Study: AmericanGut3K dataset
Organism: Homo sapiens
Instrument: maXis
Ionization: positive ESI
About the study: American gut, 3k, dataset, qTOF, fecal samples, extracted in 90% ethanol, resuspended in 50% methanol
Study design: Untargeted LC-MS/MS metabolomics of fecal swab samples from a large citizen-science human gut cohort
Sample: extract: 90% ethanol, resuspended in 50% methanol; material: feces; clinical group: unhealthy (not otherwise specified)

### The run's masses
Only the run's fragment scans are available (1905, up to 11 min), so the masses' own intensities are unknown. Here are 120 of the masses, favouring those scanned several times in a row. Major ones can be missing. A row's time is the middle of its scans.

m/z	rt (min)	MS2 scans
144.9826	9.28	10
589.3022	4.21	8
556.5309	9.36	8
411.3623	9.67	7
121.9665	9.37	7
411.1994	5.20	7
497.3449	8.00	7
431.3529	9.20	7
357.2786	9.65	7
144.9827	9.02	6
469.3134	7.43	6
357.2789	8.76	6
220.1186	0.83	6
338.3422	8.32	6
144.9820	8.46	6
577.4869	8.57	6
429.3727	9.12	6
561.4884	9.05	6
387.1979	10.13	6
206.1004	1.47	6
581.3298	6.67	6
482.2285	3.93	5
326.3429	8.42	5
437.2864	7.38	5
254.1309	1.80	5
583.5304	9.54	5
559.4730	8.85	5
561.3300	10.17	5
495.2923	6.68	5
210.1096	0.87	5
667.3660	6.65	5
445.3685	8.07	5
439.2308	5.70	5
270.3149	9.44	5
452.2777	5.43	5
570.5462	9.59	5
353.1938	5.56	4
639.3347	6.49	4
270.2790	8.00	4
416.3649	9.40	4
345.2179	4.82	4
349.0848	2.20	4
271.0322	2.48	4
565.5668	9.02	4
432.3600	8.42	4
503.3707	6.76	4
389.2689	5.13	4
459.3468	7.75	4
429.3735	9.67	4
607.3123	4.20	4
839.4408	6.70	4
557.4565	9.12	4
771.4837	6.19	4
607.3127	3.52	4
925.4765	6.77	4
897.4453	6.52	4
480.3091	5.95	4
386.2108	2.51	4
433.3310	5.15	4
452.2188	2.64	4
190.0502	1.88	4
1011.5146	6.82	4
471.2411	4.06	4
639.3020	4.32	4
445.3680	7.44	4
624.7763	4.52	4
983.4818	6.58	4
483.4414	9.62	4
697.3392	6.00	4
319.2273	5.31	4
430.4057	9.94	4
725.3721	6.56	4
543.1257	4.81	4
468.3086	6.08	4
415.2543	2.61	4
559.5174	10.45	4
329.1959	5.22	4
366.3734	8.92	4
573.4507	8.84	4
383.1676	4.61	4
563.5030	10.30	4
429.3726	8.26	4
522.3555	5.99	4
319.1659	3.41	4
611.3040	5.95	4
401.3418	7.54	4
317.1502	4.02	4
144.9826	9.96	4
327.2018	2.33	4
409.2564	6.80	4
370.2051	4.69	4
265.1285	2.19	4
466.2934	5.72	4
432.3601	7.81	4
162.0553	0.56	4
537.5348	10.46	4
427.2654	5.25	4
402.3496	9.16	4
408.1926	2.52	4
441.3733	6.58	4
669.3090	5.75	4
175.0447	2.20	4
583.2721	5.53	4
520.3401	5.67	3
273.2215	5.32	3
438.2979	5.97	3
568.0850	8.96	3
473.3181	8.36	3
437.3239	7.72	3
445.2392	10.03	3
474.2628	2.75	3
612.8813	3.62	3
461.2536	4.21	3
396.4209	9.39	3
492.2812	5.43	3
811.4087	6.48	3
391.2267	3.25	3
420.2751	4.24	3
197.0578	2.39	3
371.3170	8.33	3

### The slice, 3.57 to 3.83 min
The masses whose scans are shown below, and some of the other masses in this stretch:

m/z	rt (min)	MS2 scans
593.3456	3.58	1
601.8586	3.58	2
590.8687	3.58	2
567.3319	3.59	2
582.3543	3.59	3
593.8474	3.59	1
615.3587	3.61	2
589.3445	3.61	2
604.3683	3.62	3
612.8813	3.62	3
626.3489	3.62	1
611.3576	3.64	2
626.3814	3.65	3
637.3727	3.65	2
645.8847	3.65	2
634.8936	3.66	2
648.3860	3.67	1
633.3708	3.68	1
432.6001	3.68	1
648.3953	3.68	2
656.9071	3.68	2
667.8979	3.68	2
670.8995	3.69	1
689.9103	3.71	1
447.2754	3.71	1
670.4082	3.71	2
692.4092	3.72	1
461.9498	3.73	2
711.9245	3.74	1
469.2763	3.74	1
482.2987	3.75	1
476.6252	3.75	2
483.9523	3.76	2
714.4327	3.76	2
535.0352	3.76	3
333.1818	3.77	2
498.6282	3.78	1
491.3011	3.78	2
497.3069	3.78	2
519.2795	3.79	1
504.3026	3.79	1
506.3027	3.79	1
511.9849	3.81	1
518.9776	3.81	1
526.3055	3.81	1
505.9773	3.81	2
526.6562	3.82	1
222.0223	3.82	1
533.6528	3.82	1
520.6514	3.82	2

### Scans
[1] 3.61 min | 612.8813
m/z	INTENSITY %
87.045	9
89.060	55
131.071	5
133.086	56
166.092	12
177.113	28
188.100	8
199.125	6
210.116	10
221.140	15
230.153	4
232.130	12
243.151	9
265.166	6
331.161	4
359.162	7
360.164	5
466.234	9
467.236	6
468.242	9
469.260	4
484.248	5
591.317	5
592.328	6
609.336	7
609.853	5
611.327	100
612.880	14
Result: Low-mass fragments fit 89.060 C4H9O2+. Commonly read as 89.060 (polyethylene glycol unit), though other structures fit. Formula: undetermined. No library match.

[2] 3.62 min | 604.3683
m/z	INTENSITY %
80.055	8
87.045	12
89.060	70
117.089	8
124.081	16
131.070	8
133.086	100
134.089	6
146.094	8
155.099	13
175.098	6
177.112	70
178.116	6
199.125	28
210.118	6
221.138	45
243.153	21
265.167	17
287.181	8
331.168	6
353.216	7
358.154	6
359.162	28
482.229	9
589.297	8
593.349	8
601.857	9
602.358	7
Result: Ion formula probably C30H54NO11+. This scan alone may not settle the call. Confidence 0.89.
Peak formulas, by exact mass:
m/z 89.060 C4H9O2+
m/z 131.070 C6H11O3+
m/z 177.112 C8H17O4+
m/z 221.138 C10H21O5+
m/z 265.167 C15H23NO3+•
m/z 331.168 C23H23O2+
m/z 353.216 C16H33O8+

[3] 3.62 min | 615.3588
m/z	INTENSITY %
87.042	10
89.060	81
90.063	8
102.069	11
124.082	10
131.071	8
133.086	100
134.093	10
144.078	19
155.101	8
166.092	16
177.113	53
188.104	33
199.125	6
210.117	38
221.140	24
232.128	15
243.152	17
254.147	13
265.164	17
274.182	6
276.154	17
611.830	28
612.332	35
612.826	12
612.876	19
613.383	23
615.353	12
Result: Ion formula probably C28H55O14+. Another ion of the same compound would help confirm this. Confidence 0.73.
Peak formulas, by exact mass:
m/z 89.060 C4H9O2+
m/z 177.113 C8H17O4+
m/z 265.164 C12H25O6+
m/z 615.353 precursor

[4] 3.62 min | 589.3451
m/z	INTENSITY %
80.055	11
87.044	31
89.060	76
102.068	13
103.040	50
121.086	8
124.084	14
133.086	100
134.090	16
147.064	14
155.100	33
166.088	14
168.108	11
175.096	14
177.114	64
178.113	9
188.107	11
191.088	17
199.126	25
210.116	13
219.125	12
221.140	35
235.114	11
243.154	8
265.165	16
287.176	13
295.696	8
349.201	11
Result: Low-mass fragments fit 121.086 C5H13O3+, 89.060 C4H9O2+, 87.044 C4H7O2+. Commonly read as 89.060 (polyethylene glycol unit), though other structures fit. Formula: undetermined. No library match.

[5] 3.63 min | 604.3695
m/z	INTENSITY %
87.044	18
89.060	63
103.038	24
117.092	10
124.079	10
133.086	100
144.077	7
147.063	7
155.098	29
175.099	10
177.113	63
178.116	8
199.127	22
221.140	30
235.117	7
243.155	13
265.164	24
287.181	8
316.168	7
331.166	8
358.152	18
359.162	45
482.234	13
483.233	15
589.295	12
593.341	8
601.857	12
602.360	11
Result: Ion formula probably C30H54NO11+. This scan alone may not settle the call.

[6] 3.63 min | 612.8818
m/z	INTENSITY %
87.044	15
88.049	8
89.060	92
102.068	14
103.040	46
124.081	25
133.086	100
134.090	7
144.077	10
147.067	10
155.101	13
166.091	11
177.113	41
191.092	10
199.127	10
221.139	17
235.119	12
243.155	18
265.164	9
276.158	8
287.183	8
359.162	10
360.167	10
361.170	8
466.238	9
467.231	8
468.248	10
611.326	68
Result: Low-mass fragments fit 89.060 C4H9O2+, 87.044 C4H7O2+. Commonly read as 89.060 (polyethylene glycol unit), though other structures fit. Formula: undetermined. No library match.

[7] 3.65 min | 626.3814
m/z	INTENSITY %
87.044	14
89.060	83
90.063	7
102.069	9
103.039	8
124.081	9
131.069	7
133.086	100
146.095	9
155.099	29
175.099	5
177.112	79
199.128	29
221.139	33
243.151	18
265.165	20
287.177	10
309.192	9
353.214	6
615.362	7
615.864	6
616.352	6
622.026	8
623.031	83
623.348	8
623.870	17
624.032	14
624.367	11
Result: Low-mass fragments fit 103.039 C4H7O3+, 89.060 C4H9O2+, 87.044 C4H7O2+. Commonly read as 89.060 (polyethylene glycol unit), though other structures fit. Formula: undetermined. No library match.

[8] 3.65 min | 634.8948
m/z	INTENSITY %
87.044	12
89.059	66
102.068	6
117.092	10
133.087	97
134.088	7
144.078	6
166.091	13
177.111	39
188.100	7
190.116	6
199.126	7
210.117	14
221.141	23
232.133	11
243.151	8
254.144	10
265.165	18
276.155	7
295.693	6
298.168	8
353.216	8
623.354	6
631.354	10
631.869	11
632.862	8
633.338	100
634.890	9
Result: Low-mass fragments fit 89.059 C4H9O2+, 87.044 C4H7O2+. Commonly read as 89.059 (polyethylene glycol unit), though other structures fit. Formula: undetermined. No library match.

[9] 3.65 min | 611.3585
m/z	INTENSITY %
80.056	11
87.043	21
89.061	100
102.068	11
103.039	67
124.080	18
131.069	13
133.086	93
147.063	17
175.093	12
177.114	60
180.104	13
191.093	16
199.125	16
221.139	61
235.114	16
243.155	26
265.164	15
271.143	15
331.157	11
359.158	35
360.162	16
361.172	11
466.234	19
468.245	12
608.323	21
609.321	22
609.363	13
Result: Ion formula probably C36H51O8+. This scan alone may not settle the call.

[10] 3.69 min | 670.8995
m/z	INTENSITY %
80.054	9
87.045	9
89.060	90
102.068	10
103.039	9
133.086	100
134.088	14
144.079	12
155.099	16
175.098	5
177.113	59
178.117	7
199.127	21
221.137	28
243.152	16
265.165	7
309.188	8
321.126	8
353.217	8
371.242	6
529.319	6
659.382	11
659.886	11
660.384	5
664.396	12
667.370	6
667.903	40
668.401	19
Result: Low-mass fragments fit 103.039 C4H7O3+, 89.060 C4H9O2+, 87.045 C4H7O2+. Commonly read as 89.060 (polyethylene glycol unit), though other structures fit. Formula: undetermined. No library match.

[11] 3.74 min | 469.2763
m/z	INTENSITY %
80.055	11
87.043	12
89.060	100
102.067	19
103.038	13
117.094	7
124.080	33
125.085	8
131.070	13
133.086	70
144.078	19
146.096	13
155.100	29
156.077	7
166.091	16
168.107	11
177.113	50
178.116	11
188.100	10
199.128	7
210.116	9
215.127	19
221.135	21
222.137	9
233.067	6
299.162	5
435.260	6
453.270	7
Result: Ion formula probably C25H41O8+. This scan alone may not settle the call. Confidence 0.66.
Peak formulas, by exact mass:
m/z 87.043 C4H7O2+
m/z 89.060 C4H9O2+
m/z 131.070 C6H11O3+
m/z 215.127 C11H19O4+

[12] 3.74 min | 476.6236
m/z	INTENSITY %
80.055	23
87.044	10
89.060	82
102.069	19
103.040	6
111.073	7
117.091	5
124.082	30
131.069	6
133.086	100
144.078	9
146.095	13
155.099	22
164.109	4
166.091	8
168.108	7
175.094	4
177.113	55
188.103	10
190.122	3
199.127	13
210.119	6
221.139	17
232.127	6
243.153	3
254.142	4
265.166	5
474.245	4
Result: Low-mass fragments fit 117.091 C6H13O2+, 89.060 C4H9O2+, 87.044 C4H7O2+. Commonly read as 89.060 (polyethylene glycol unit), though other structures fit. Formula: undetermined. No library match.

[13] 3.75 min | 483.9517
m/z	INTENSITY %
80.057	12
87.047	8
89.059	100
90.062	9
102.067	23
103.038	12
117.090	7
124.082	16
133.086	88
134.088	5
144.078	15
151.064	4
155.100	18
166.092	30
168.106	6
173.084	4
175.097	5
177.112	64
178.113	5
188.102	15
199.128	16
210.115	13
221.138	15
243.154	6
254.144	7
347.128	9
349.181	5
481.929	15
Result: Low-mass fragments fit 103.038 C4H7O3+, 89.059 C4H9O2+. Commonly read as 89.059 (polyethylene glycol unit), though other structures fit. Formula: undetermined. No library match.

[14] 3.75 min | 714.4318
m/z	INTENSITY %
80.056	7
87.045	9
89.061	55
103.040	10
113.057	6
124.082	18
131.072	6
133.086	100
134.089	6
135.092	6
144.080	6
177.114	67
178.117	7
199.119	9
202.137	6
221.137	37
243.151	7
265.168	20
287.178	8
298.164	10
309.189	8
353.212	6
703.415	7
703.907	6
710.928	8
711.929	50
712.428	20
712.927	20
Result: Low-mass fragments fit 144.080 C10H10N+, 103.040 C4H7O3+, 87.045 C4H7O2+. Formula: undetermined. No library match.

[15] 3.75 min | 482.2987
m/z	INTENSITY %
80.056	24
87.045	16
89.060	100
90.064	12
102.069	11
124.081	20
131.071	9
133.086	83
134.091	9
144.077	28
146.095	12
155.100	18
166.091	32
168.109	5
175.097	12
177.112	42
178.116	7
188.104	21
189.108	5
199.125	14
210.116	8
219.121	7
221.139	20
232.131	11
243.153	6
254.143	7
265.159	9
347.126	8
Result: Low-mass fragments fit 146.095 C10H12N+, 131.071 C6H11O3+, 89.060 C4H9O2+. Commonly read as 89.060 (polyethylene glycol unit), though other structures fit. Formula: undetermined. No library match.

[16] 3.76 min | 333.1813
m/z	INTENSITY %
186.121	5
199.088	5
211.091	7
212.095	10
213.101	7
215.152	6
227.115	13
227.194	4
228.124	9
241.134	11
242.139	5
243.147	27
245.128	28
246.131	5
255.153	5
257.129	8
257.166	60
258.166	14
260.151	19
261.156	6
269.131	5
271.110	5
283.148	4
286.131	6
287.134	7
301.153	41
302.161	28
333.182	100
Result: Likely formula C18H24N2O4 ([M+H]+, ion C18H25N2O4+). Confidence 0.88.
Peak formulas, by exact mass:
m/z 213.101 C13H13N2O+
m/z 215.152 C14H19N2+
m/z 227.115 C11H17NO4+•
m/z 228.124 C14H16N2O+•
m/z 241.134 C15H17N2O+ (loss of C3H8O3)
m/z 243.147 C15H19N2O+ (loss of C3H6O3)
m/z 245.128 C14H17N2O2+ (loss of C4H8O2)
m/z 257.129 C15H17N2O2+ (loss of C3H8O2)
m/z 260.151 C15H20N2O2+•
m/z 286.131 C16H18N2O3+•
m/z 301.153 C17H21N2O3+ (loss of CH4O)
m/z 302.161 C17H22N2O3+•
m/z 333.182 precursor

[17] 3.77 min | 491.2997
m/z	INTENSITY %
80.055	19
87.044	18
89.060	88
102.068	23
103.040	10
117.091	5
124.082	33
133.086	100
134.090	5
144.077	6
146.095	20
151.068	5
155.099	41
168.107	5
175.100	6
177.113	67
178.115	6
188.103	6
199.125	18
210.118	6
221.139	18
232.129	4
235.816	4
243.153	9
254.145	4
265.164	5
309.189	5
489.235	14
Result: Ion formula probably C28H43O7+. This scan alone may not settle the call. Confidence 0.76.
Peak formulas, by exact mass:
m/z 87.044 C4H7O2+
m/z 103.040 C4H7O3+
m/z 117.091 C6H13O2+
m/z 265.164 C12H25O6+
m/z 309.189 C14H29O7+

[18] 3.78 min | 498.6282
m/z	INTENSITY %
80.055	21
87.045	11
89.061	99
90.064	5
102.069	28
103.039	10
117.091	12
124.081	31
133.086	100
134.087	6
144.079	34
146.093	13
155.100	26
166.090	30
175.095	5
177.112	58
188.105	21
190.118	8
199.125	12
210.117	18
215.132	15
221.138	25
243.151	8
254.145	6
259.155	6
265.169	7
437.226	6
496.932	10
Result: Low-mass fragments fit 117.091 C6H13O2+, 103.039 C4H7O3+, 89.061 C4H9O2+. Commonly read as 89.061 (polyethylene glycol unit), though other structures fit. Formula: undetermined. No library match.

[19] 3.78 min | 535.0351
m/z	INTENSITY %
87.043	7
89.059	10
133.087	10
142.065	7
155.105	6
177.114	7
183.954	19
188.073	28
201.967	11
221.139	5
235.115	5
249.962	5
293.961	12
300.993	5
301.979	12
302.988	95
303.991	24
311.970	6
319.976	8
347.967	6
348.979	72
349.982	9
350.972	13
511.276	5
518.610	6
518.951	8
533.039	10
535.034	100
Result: Low-mass fragments fit 142.065 C10H8N+, 89.059 C4H9O2+. Formula: undetermined. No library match.

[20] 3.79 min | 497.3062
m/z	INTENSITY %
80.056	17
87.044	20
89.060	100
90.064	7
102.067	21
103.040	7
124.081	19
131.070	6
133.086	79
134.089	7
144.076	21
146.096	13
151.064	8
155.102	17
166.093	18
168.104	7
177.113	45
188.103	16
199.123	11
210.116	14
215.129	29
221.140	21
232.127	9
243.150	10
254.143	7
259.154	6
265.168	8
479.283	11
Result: Low-mass fragments fit 146.096 C10H12N+, 144.076 C5H10N3O2+, 131.070 C6H11O3+, 89.060 C4H9O2+, 87.044 C4H7O2+. Commonly read as 89.060 (polyethylene glycol unit), though other structures fit. Formula: undetermined. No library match.

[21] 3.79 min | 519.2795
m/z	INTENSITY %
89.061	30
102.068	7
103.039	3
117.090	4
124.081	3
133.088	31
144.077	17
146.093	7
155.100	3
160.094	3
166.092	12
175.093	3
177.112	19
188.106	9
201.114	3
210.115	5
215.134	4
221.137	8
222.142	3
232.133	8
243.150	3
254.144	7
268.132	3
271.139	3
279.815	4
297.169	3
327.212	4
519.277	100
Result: Ion formula probably C25H43O11+. This scan alone may not settle the call.

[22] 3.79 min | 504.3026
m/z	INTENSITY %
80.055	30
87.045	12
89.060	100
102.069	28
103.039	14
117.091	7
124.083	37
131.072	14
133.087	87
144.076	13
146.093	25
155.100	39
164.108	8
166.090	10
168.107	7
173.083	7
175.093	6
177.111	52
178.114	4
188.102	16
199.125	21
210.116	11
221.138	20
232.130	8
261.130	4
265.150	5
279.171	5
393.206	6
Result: Ion formula C21H46NO12+; adduct and structure open. This scan alone may not settle the call.

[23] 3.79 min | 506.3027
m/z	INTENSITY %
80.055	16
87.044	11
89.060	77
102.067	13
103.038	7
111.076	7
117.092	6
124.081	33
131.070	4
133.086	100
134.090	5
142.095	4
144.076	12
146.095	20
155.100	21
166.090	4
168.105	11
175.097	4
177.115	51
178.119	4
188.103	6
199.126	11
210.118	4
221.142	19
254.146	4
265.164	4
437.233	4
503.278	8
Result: Low-mass fragments fit 103.038 C4H7O3+, 89.060 C4H9O2+, 87.044 C4H7O2+. Commonly read as 89.060 (polyethylene glycol unit), though other structures fit. Formula: undetermined. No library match.

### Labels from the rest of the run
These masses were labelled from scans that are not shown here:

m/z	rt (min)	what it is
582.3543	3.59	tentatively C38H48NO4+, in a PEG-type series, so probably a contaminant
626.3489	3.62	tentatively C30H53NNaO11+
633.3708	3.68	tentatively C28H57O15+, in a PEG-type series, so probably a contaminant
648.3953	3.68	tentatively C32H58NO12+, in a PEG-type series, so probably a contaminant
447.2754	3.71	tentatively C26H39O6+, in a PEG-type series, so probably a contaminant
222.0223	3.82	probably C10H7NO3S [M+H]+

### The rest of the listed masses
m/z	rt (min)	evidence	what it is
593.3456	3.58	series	probably an ethoxylated polymer, one of a series 44.026 Da apart in neutral mass
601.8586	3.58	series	probably an ethoxylated polymer, one of a series 44.026 Da apart in neutral mass
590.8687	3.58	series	probably an ethoxylated polymer, one of a series 44.026 Da apart in neutral mass
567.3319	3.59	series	probably an ethoxylated polymer, one of a series 44.026 Da apart in neutral mass
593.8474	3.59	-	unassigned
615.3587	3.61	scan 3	tentatively C28H55O14+, in a PEG-type series, so probably a contaminant
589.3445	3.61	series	probably an ethoxylated polymer, one of a series 44.026 Da apart in neutral mass
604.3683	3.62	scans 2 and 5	tentatively C30H54NO11+, in a PEG-type series, so probably a contaminant
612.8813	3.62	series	probably an ethoxylated polymer, one of a series 44.026 Da apart in neutral mass
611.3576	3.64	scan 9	tentatively C36H51O8+, in a PEG-type series, so probably a contaminant
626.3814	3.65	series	probably an ethoxylated polymer, one of a series 44.026 Da apart in neutral mass
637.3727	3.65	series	probably an ethoxylated polymer, one of a series 44.026 Da apart in neutral mass
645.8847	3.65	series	probably an ethoxylated polymer, one of a series 44.026 Da apart in neutral mass
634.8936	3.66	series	probably an ethoxylated polymer, one of a series 44.026 Da apart in neutral mass
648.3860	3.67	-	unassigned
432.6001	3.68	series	probably an ethoxylated polymer, one of a series 44.026 Da apart in neutral mass
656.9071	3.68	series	probably an ethoxylated polymer, one of a series 44.026 Da apart in neutral mass
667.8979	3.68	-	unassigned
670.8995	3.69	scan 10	unassigned
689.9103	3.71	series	probably an ethoxylated polymer, one of a series 44.026 Da apart in neutral mass
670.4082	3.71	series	probably an ethoxylated polymer, one of a series 44.026 Da apart in neutral mass
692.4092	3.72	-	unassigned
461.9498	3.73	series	probably an ethoxylated polymer, one of a series 44.026 Da apart in neutral mass
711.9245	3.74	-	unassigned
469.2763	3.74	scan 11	tentatively C25H41O8+, in a PEG-type series, so probably a contaminant
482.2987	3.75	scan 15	unassigned
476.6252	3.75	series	probably an ethoxylated polymer, one of a series 44.026 Da apart in neutral mass
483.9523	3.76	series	probably an ethoxylated polymer, one of a series 44.026 Da apart in neutral mass
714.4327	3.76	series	probably an ethoxylated polymer, one of a series 44.026 Da apart in neutral mass
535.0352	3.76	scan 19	unassigned
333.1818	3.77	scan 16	probably C18H24N2O4 [M+H]+
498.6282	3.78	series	probably an ethoxylated polymer, one of a series 44.026 Da apart in neutral mass
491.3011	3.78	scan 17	tentatively C28H43O7+, in a PEG-type series, so probably a contaminant
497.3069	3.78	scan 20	unassigned
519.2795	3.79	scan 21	tentatively C25H43O11+, in a PEG-type series, so probably a contaminant
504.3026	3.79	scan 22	probably C21H46NO12+
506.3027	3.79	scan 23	unassigned
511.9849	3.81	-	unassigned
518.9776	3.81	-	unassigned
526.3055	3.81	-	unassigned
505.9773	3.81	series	probably an ethoxylated polymer, one of a series 44.026 Da apart in neutral mass
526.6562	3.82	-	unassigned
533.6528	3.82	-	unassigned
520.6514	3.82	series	probably an ethoxylated polymer, one of a series 44.026 Da apart in neutral mass